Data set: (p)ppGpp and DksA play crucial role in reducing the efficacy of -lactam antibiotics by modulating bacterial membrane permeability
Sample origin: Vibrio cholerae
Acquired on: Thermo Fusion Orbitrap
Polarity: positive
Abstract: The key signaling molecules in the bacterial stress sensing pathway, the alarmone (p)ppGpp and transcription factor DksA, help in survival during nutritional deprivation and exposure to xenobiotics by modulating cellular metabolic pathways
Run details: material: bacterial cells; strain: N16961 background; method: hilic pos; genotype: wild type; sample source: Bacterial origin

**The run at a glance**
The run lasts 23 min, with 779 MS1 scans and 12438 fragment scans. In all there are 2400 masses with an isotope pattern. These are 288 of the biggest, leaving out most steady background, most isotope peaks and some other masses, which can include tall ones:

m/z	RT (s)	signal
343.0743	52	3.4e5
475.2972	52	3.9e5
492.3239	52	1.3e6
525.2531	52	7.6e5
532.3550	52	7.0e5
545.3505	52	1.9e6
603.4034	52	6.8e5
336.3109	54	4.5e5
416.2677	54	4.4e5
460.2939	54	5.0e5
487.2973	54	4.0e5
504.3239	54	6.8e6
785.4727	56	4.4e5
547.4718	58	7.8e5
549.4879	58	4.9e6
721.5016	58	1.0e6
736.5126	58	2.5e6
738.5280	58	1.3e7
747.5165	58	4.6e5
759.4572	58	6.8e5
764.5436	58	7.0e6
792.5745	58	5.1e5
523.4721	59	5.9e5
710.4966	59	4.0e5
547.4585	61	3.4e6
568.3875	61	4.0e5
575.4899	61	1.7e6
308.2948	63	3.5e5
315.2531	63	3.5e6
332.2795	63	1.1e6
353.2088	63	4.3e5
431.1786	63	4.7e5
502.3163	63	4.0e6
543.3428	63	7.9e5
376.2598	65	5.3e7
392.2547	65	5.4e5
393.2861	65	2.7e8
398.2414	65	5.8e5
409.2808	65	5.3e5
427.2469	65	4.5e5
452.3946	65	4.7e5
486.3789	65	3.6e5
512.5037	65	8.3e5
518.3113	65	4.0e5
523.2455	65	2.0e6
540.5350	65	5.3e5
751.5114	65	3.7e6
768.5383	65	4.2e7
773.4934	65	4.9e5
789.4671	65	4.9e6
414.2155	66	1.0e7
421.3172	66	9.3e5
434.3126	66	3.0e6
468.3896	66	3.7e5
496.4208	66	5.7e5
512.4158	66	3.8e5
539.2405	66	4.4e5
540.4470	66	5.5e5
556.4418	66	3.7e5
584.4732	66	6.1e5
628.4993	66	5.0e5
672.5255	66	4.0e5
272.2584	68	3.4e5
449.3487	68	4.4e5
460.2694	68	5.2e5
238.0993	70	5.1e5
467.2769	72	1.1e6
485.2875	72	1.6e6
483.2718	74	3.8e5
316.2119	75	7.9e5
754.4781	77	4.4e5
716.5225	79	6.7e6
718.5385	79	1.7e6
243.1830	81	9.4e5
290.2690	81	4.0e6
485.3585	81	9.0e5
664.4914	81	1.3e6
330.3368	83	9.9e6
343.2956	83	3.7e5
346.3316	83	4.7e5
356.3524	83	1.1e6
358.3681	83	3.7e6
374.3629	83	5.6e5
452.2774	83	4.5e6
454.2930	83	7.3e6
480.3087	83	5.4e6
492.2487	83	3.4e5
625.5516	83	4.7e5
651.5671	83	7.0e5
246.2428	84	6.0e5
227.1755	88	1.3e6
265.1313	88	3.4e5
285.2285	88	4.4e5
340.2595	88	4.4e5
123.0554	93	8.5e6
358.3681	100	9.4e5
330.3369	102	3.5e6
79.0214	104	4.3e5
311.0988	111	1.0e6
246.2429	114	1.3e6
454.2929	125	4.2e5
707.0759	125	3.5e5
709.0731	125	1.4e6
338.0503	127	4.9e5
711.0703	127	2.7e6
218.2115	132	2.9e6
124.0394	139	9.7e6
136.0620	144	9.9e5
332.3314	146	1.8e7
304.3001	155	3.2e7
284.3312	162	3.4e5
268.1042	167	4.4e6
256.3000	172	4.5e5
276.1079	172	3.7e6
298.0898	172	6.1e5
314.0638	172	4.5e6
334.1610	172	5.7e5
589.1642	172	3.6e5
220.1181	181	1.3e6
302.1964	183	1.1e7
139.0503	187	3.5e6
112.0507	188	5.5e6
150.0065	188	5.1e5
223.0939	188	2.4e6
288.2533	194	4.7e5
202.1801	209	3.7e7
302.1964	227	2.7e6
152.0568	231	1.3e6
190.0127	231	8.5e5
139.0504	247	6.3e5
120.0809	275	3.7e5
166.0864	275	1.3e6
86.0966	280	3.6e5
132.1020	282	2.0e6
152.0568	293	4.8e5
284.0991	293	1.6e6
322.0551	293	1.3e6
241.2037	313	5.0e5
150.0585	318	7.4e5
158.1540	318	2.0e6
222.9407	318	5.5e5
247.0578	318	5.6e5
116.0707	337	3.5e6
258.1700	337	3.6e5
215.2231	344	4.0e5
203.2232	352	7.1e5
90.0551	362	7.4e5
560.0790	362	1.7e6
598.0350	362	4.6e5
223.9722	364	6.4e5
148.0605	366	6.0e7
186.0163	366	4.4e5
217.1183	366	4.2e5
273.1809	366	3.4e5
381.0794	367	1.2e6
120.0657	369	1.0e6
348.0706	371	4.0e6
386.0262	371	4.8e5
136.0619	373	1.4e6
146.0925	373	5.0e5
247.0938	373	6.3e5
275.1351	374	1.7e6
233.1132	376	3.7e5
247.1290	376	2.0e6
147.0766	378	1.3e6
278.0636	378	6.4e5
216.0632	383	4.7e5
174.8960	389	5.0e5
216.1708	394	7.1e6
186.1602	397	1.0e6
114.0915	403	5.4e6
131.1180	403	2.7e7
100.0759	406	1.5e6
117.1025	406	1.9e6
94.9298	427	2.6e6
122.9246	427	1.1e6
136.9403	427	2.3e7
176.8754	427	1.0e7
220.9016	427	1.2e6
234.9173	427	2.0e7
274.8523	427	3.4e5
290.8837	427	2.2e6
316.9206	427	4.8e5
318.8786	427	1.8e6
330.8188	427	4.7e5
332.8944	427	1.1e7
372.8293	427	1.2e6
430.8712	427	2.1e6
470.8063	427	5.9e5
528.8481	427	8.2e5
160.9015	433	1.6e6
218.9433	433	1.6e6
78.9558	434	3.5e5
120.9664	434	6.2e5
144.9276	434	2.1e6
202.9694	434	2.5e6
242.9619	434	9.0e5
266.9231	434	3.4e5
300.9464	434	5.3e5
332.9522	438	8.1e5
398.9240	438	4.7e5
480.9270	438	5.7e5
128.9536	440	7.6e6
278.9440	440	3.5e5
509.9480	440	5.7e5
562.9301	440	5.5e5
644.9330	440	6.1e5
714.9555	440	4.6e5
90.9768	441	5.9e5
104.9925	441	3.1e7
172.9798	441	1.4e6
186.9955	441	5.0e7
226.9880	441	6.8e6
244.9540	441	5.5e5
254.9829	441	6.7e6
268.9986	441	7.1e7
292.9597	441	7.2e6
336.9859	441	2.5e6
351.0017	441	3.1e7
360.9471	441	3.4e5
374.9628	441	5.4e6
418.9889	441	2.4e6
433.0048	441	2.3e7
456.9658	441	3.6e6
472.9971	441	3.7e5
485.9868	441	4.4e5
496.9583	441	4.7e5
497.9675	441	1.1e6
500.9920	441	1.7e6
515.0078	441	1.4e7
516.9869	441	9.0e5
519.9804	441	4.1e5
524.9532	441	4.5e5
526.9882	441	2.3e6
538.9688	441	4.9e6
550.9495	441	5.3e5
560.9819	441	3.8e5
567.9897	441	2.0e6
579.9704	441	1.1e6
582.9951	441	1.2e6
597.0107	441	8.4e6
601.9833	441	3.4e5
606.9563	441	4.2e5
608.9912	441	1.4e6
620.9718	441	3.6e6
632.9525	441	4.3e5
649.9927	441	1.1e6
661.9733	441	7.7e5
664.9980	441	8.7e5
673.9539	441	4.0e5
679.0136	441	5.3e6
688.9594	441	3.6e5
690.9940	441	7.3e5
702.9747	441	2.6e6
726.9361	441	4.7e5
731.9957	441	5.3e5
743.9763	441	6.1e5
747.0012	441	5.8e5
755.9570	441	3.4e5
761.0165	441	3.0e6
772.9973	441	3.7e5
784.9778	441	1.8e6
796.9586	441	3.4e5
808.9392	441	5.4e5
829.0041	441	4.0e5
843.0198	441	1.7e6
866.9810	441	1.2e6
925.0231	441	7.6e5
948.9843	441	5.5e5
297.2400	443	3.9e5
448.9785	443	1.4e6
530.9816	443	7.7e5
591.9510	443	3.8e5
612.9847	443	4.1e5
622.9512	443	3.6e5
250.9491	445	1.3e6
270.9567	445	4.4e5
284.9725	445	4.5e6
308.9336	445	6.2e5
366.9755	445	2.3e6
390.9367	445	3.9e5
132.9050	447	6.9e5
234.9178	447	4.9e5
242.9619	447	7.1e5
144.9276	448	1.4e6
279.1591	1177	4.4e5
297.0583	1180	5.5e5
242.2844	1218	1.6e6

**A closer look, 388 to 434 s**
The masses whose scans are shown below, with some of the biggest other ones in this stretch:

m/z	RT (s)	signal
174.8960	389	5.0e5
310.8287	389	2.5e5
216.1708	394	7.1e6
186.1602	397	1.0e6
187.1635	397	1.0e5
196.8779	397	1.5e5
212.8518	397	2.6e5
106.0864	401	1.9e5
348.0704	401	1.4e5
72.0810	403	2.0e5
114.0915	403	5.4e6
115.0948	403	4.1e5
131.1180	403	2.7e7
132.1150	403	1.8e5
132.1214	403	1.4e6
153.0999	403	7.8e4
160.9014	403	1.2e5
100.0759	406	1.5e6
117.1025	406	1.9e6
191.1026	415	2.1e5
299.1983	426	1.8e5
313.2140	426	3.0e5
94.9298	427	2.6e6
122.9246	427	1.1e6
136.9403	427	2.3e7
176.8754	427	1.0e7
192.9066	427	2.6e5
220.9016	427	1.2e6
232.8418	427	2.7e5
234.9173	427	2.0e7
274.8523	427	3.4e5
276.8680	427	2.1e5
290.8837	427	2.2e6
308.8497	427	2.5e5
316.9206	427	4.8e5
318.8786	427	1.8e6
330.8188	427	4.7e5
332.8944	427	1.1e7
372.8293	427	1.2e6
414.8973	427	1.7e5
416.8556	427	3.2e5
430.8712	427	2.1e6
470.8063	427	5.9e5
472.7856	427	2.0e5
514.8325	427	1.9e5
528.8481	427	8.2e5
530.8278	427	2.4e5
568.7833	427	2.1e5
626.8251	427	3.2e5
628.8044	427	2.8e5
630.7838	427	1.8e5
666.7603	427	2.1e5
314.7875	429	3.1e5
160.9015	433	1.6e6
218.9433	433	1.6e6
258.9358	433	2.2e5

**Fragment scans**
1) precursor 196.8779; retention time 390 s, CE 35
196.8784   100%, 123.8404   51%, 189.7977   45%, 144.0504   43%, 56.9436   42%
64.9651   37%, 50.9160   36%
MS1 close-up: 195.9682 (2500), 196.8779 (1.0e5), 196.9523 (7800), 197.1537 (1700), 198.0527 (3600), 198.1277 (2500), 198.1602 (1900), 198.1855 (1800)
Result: Reads as inorganic or metal-containing ion. Estimated probability 0.65.

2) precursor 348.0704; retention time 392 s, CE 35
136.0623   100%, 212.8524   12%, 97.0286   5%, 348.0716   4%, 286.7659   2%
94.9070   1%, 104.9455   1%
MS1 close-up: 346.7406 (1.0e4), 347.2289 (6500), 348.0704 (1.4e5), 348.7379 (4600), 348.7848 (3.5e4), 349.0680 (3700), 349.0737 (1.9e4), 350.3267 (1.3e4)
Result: Likely adenosine 5'-monophosphate, Nc1ncnc2c1ncn2C1OC(COP(=O)(O)O)C(O)C1O (C10H14N5O7P, [M+H]+). Estimated probability 0.82. Likely class: Purine nucleotides.
Structure candidates for C10H14N5O7P [M+H]+, most likely first:
  adenosine 5'-monophosphate, Nc1ncnc2c1ncn2C1OC(COP(=O)(O)O)C(O)C1O: 0.82
  not listed: 0.18
Assigned peaks:
  97.0286 = C5H5O2+
  136.0623 = C5H6N5+ protonated adenine
  348.0716 = precursor

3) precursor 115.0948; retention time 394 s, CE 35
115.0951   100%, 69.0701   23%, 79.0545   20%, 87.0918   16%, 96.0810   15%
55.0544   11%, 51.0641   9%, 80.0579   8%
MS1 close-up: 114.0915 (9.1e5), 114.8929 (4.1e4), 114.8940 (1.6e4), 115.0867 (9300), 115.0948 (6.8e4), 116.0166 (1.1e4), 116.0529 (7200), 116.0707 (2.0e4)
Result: Tentatively Caprolactam, OC1=NCCCCC1 (C6H11NO, [M+H]+). The selected precursor is its M+1 isotope peak. Estimated probability 0.68. The spectrum may be mixed.

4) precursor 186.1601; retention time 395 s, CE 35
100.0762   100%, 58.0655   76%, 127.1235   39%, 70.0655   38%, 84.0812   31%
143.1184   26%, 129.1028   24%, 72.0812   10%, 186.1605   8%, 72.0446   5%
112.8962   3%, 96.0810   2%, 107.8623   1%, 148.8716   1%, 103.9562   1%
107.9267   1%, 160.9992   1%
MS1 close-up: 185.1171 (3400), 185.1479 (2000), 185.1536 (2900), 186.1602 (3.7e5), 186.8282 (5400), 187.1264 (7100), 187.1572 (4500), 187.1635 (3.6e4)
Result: C9H20N3O+; most likely C9H19N3O as [M+H]+. No structure assigned. Estimated probability 0.77.
Assigned peaks:
  58.0655 = C3H8N+
  70.0655 = C4H8N+
  72.0446 = C3H6NO+
  72.0812 = C4H10N+
  84.0812 = C5H10N+
  100.0762 = C5H10NO+
  127.1235 = C7H15N2+
  129.1028 = C6H13N2O+
  143.1184 = C7H15N2O+
  186.1605 = precursor

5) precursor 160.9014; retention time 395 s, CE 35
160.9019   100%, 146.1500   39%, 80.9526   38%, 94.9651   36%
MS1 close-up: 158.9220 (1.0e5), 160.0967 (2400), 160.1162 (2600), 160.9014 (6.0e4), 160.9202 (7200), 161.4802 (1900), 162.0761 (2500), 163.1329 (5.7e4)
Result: Reads as inorganic or metal-containing ion. This scan alone may not settle the call. Estimated probability 0.78.

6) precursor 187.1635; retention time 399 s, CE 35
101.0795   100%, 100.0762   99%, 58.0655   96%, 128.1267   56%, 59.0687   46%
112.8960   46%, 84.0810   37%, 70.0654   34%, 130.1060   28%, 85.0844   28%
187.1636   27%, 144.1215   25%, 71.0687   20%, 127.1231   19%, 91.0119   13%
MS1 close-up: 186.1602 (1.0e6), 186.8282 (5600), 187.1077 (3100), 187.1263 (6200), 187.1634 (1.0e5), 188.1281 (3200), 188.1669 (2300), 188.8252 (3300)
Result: Ion formula C9H20N3O+; adduct and structure open. The selected precursor is its M+1 isotope peak.

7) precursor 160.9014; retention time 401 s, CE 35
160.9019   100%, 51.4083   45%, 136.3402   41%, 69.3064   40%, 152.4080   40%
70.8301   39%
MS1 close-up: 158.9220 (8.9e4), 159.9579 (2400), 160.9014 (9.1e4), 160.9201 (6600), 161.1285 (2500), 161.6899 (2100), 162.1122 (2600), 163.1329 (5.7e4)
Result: Reads as inorganic or metal-containing ion. This scan alone may not settle the call. Estimated probability 0.78.

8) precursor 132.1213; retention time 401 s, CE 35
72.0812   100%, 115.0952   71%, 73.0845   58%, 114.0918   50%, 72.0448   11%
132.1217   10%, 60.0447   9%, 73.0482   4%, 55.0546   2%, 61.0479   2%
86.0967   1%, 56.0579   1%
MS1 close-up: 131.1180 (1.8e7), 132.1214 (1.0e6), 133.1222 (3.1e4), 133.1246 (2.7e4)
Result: C6H14N2O, seen as [M+H]+; assigned to N-acetylputrescine, CC(=O)NCCCCN. Estimated probability 0.93. Likely class: Carboximidic acids and derivatives. The selected precursor is its M+1 isotope peak.

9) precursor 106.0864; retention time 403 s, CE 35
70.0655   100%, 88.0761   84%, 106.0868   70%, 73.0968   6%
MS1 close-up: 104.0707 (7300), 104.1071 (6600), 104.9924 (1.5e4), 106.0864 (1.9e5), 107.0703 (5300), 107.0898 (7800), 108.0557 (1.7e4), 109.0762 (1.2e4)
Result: C4H12NO2+; most likely C4H11NO2 as [M+H]+. No structure assigned. Estimated probability 0.84.
Structure candidates for C4H11NO2 [M+H]+, most likely first:
  Diethanolamine, OCCNCCO: 0.37
  3-aminobutane-1,3-diol, CC(N)(O)CCO: 0.08
  1-aminobutane-1,3-diol, CC(O)CC(N)O: 0.06
  not listed: 0.49
Assigned peaks:
  70.0655 = C4H8N+
  88.0761 = C4H10NO+
  106.0868 = precursor

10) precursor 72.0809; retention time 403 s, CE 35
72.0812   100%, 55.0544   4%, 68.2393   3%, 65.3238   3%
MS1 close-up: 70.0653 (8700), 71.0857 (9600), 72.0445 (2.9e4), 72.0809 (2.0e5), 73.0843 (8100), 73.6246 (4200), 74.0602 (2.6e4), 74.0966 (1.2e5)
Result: Ion formula C4H10N+; adduct and structure open. May be an in-source fragment.

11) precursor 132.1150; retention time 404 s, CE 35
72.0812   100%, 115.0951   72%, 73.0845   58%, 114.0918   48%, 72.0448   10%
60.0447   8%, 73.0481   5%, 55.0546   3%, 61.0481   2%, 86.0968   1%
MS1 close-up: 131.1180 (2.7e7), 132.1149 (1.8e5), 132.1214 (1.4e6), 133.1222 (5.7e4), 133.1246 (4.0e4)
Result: Low-mass fragments fit 72.0812 C4H10N+, 72.0448 C3H6NO+, 60.0447 C2H6NO+. The spectrum may be mixed.

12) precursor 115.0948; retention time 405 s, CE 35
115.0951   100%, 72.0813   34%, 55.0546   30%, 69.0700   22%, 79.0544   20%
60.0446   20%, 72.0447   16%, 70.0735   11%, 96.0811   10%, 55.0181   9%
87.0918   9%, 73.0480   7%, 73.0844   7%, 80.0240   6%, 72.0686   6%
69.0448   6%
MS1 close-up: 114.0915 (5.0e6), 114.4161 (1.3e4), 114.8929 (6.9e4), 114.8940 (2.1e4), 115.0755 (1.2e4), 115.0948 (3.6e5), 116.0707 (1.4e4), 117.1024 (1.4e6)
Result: C6H12NO+; most likely C6H11NO as [M+H]+. No structure assigned. The selected precursor is its M+1 isotope peak. Estimated probability 0.77.

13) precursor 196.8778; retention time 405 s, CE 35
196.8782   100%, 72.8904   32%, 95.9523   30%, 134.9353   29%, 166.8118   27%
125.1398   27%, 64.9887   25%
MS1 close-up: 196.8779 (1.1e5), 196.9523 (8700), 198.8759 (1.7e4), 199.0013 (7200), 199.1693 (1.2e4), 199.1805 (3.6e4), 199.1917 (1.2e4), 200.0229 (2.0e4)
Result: Reads as inorganic or metal-containing ion. Estimated probability 0.65.

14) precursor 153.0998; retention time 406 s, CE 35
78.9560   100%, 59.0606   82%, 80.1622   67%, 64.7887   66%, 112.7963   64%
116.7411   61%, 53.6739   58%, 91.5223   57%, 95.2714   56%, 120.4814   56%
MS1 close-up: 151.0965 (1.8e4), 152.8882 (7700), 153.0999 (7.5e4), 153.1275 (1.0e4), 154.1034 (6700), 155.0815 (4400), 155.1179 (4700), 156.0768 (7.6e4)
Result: Ion formula C6H14N2NaO+; adduct and structure open. Another ion of the same compound would help confirm this. Some main peaks are unassigned, so the spectrum may be mixed.

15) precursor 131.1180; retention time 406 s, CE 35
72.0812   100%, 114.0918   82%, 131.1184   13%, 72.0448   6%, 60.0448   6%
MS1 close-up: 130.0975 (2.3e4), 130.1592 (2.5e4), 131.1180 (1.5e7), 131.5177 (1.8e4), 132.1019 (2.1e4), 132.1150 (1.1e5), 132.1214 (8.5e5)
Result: Likely N-acetylputrescine, CC(=O)NCCCCN (C6H14N2O, [M+H]+). Estimated probability 0.83. Likely class: Carboximidic acids and derivatives.
Structure candidates for C6H14N2O [M+H]+, most likely first:
  N-acetylputrescine, CC(=O)NCCCCN: 0.83
  not listed: 0.17
Assigned peaks:
  60.0448 = C2H6NO+
  72.0448 = C3H6NO+
  72.0812 = C4H10N+ (*CCCCN)
  114.0918 = C6H12NO+
  131.1184 = precursor

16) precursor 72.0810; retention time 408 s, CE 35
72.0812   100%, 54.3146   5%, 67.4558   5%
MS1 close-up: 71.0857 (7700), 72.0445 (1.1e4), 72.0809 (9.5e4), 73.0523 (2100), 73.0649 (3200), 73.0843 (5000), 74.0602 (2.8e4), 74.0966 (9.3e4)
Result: Appears at about the same time as scan 15, which has this ion among its fragments, so it may be a piece formed before the scan. From this scan alone: Ion formula C4H10N+; adduct and structure open. May be an in-source fragment.

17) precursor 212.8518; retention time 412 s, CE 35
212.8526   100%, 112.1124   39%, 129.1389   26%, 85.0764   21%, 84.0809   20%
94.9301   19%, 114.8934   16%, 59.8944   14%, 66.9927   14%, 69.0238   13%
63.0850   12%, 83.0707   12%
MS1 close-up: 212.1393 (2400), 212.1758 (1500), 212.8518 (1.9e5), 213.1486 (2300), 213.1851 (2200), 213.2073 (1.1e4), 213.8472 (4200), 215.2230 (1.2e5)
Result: Reads as inorganic or metal-containing ion. This scan alone may not settle the call. Estimated probability 0.78.

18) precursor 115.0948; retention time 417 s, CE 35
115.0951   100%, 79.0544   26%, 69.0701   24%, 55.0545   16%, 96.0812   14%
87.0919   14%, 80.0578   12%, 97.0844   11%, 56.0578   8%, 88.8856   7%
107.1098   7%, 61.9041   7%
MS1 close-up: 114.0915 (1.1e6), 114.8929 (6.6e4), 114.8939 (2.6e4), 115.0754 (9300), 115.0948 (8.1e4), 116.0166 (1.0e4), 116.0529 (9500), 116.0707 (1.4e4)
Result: Tentatively Caprolactam, OC1=NCCCCC1 (C6H11NO, [M+H]+). The selected precursor is its M+1 isotope peak. Estimated probability 0.68. The spectrum may be mixed.

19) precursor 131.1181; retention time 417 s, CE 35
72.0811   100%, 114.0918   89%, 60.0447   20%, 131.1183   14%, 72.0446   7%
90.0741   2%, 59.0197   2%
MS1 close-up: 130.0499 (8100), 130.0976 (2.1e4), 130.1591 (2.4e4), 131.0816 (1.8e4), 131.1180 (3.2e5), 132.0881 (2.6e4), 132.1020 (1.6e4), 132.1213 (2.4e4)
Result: Likely N-acetylputrescine, CC(=O)NCCCCN (C6H14N2O, [M+H]+). Estimated probability 0.83. Likely class: Carboximidic acids and derivatives.
Structure candidates for C6H14N2O [M+H]+, most likely first:
  N-acetylputrescine, CC(=O)NCCCCN: 0.83
  not listed: 0.17
Assigned peaks:
  60.0447 = C2H6NO+
  72.0446 = C3H6NO+
  72.0811 = C4H10N+ (*CCCCN)
  114.0918 = C6H12NO+
  131.1183 = precursor

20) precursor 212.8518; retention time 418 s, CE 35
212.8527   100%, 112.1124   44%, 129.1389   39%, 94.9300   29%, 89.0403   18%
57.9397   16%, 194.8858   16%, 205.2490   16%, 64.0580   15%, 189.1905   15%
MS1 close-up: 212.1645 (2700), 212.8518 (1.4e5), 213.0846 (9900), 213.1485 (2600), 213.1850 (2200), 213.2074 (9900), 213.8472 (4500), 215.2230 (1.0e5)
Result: Reads as inorganic or metal-containing ion. This scan alone may not settle the call. Estimated probability 0.78.

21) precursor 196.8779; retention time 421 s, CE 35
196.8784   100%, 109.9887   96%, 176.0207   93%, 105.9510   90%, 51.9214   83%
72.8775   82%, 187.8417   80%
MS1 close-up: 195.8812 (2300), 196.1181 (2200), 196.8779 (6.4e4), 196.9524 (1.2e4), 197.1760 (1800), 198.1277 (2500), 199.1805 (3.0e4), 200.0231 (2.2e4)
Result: Reads as inorganic or metal-containing ion. Estimated probability 0.65.

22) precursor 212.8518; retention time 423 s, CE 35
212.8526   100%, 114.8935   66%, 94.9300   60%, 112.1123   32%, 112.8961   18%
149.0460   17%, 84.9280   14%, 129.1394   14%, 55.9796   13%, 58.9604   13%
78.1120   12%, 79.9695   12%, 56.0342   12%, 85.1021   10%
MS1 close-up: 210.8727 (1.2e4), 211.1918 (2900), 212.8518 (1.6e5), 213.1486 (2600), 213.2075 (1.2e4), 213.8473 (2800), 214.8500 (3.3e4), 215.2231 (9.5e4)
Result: Reads as inorganic or metal-containing ion. This scan alone may not settle the call. Estimated probability 0.78.

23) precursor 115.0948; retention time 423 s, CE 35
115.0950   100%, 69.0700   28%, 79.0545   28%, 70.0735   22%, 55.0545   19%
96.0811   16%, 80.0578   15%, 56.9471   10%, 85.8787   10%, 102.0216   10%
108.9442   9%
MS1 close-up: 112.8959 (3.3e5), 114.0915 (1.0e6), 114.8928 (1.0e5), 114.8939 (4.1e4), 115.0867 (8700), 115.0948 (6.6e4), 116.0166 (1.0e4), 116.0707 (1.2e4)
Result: Tentatively Caprolactam, OC1=NCCCCC1 (C6H11NO, [M+H]+). The selected precursor is its M+1 isotope peak. Estimated probability 0.68. The spectrum may be mixed.

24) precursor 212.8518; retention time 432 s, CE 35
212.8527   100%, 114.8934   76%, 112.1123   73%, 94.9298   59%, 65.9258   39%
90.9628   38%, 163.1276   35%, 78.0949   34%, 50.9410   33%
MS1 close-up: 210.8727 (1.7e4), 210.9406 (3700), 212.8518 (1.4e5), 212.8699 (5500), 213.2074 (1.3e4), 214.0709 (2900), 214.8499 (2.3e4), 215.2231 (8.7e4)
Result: Reads as inorganic or metal-containing ion. Estimated probability 0.65.

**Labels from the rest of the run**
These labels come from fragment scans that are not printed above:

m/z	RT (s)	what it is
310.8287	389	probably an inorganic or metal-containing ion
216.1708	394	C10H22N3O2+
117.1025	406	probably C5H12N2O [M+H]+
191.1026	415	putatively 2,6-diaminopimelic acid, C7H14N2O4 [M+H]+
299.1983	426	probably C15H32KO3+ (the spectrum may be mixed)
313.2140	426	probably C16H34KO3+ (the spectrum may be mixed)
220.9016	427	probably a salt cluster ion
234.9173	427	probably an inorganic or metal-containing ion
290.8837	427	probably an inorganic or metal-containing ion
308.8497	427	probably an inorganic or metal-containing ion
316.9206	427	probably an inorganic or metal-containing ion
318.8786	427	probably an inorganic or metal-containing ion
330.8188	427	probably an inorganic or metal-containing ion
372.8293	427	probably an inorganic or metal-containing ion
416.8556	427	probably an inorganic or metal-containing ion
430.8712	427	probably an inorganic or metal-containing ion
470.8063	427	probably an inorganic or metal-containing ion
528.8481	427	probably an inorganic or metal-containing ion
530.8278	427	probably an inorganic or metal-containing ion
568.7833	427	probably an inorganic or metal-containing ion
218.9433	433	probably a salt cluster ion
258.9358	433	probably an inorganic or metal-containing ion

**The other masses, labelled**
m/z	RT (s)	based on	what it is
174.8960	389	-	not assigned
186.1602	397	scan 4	probably C9H19N3O [M+H]+
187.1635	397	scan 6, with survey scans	probably an isotope peak of 186.1602
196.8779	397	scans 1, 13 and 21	probably an inorganic or metal-containing ion
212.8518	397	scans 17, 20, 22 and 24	probably an inorganic or metal-containing ion
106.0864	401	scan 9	probably C4H11NO2 [M+H]+
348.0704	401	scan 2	likely adenosine 5'-monophosphate, C10H14N5O7P [M+H]+
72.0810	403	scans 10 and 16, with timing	C4H10N+, probably an in-source fragment of the molecule that gives 131.1180 (likely N-acetylputrescine)
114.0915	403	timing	probably [M+H-NH3]+ of the molecule that gives 131.1180 (likely N-acetylputrescine)
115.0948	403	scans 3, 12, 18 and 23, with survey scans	probably an isotope peak of 114.0915
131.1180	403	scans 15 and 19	likely N-acetylputrescine, C6H14N2O [M+H]+
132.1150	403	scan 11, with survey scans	probably an isotope peak of 131.1180
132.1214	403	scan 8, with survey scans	probably an isotope peak of 131.1180
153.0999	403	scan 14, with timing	probably [M+Na]+ of the molecule that gives 131.1180 (likely N-acetylputrescine)
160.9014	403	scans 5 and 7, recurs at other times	probably an inorganic or metal-containing ion (perhaps background, or a peak's tail)
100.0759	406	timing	probably [M+H-NH3]+ of the molecule that gives 117.1025 (C5H12N2O)
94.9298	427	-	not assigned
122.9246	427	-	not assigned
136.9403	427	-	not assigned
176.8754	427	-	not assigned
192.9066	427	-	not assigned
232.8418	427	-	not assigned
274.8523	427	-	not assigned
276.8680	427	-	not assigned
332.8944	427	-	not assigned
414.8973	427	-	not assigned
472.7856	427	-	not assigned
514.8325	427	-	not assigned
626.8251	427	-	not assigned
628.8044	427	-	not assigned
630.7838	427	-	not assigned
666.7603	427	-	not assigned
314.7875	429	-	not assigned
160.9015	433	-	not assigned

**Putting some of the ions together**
- At 403 s, 4 masses probably come from one molecule, likely N-acetylputrescine (C6H14N2O): 131.1180 [M+H]+, 153.0999 [M+Na]+, 114.0915 [M+H-NH3]+ and 72.0810 fragment.
- At 406 s, 2 masses probably come from one molecule, C5H12N2O: 117.1025 [M+H]+ and 100.0759 [M+H-NH3]+.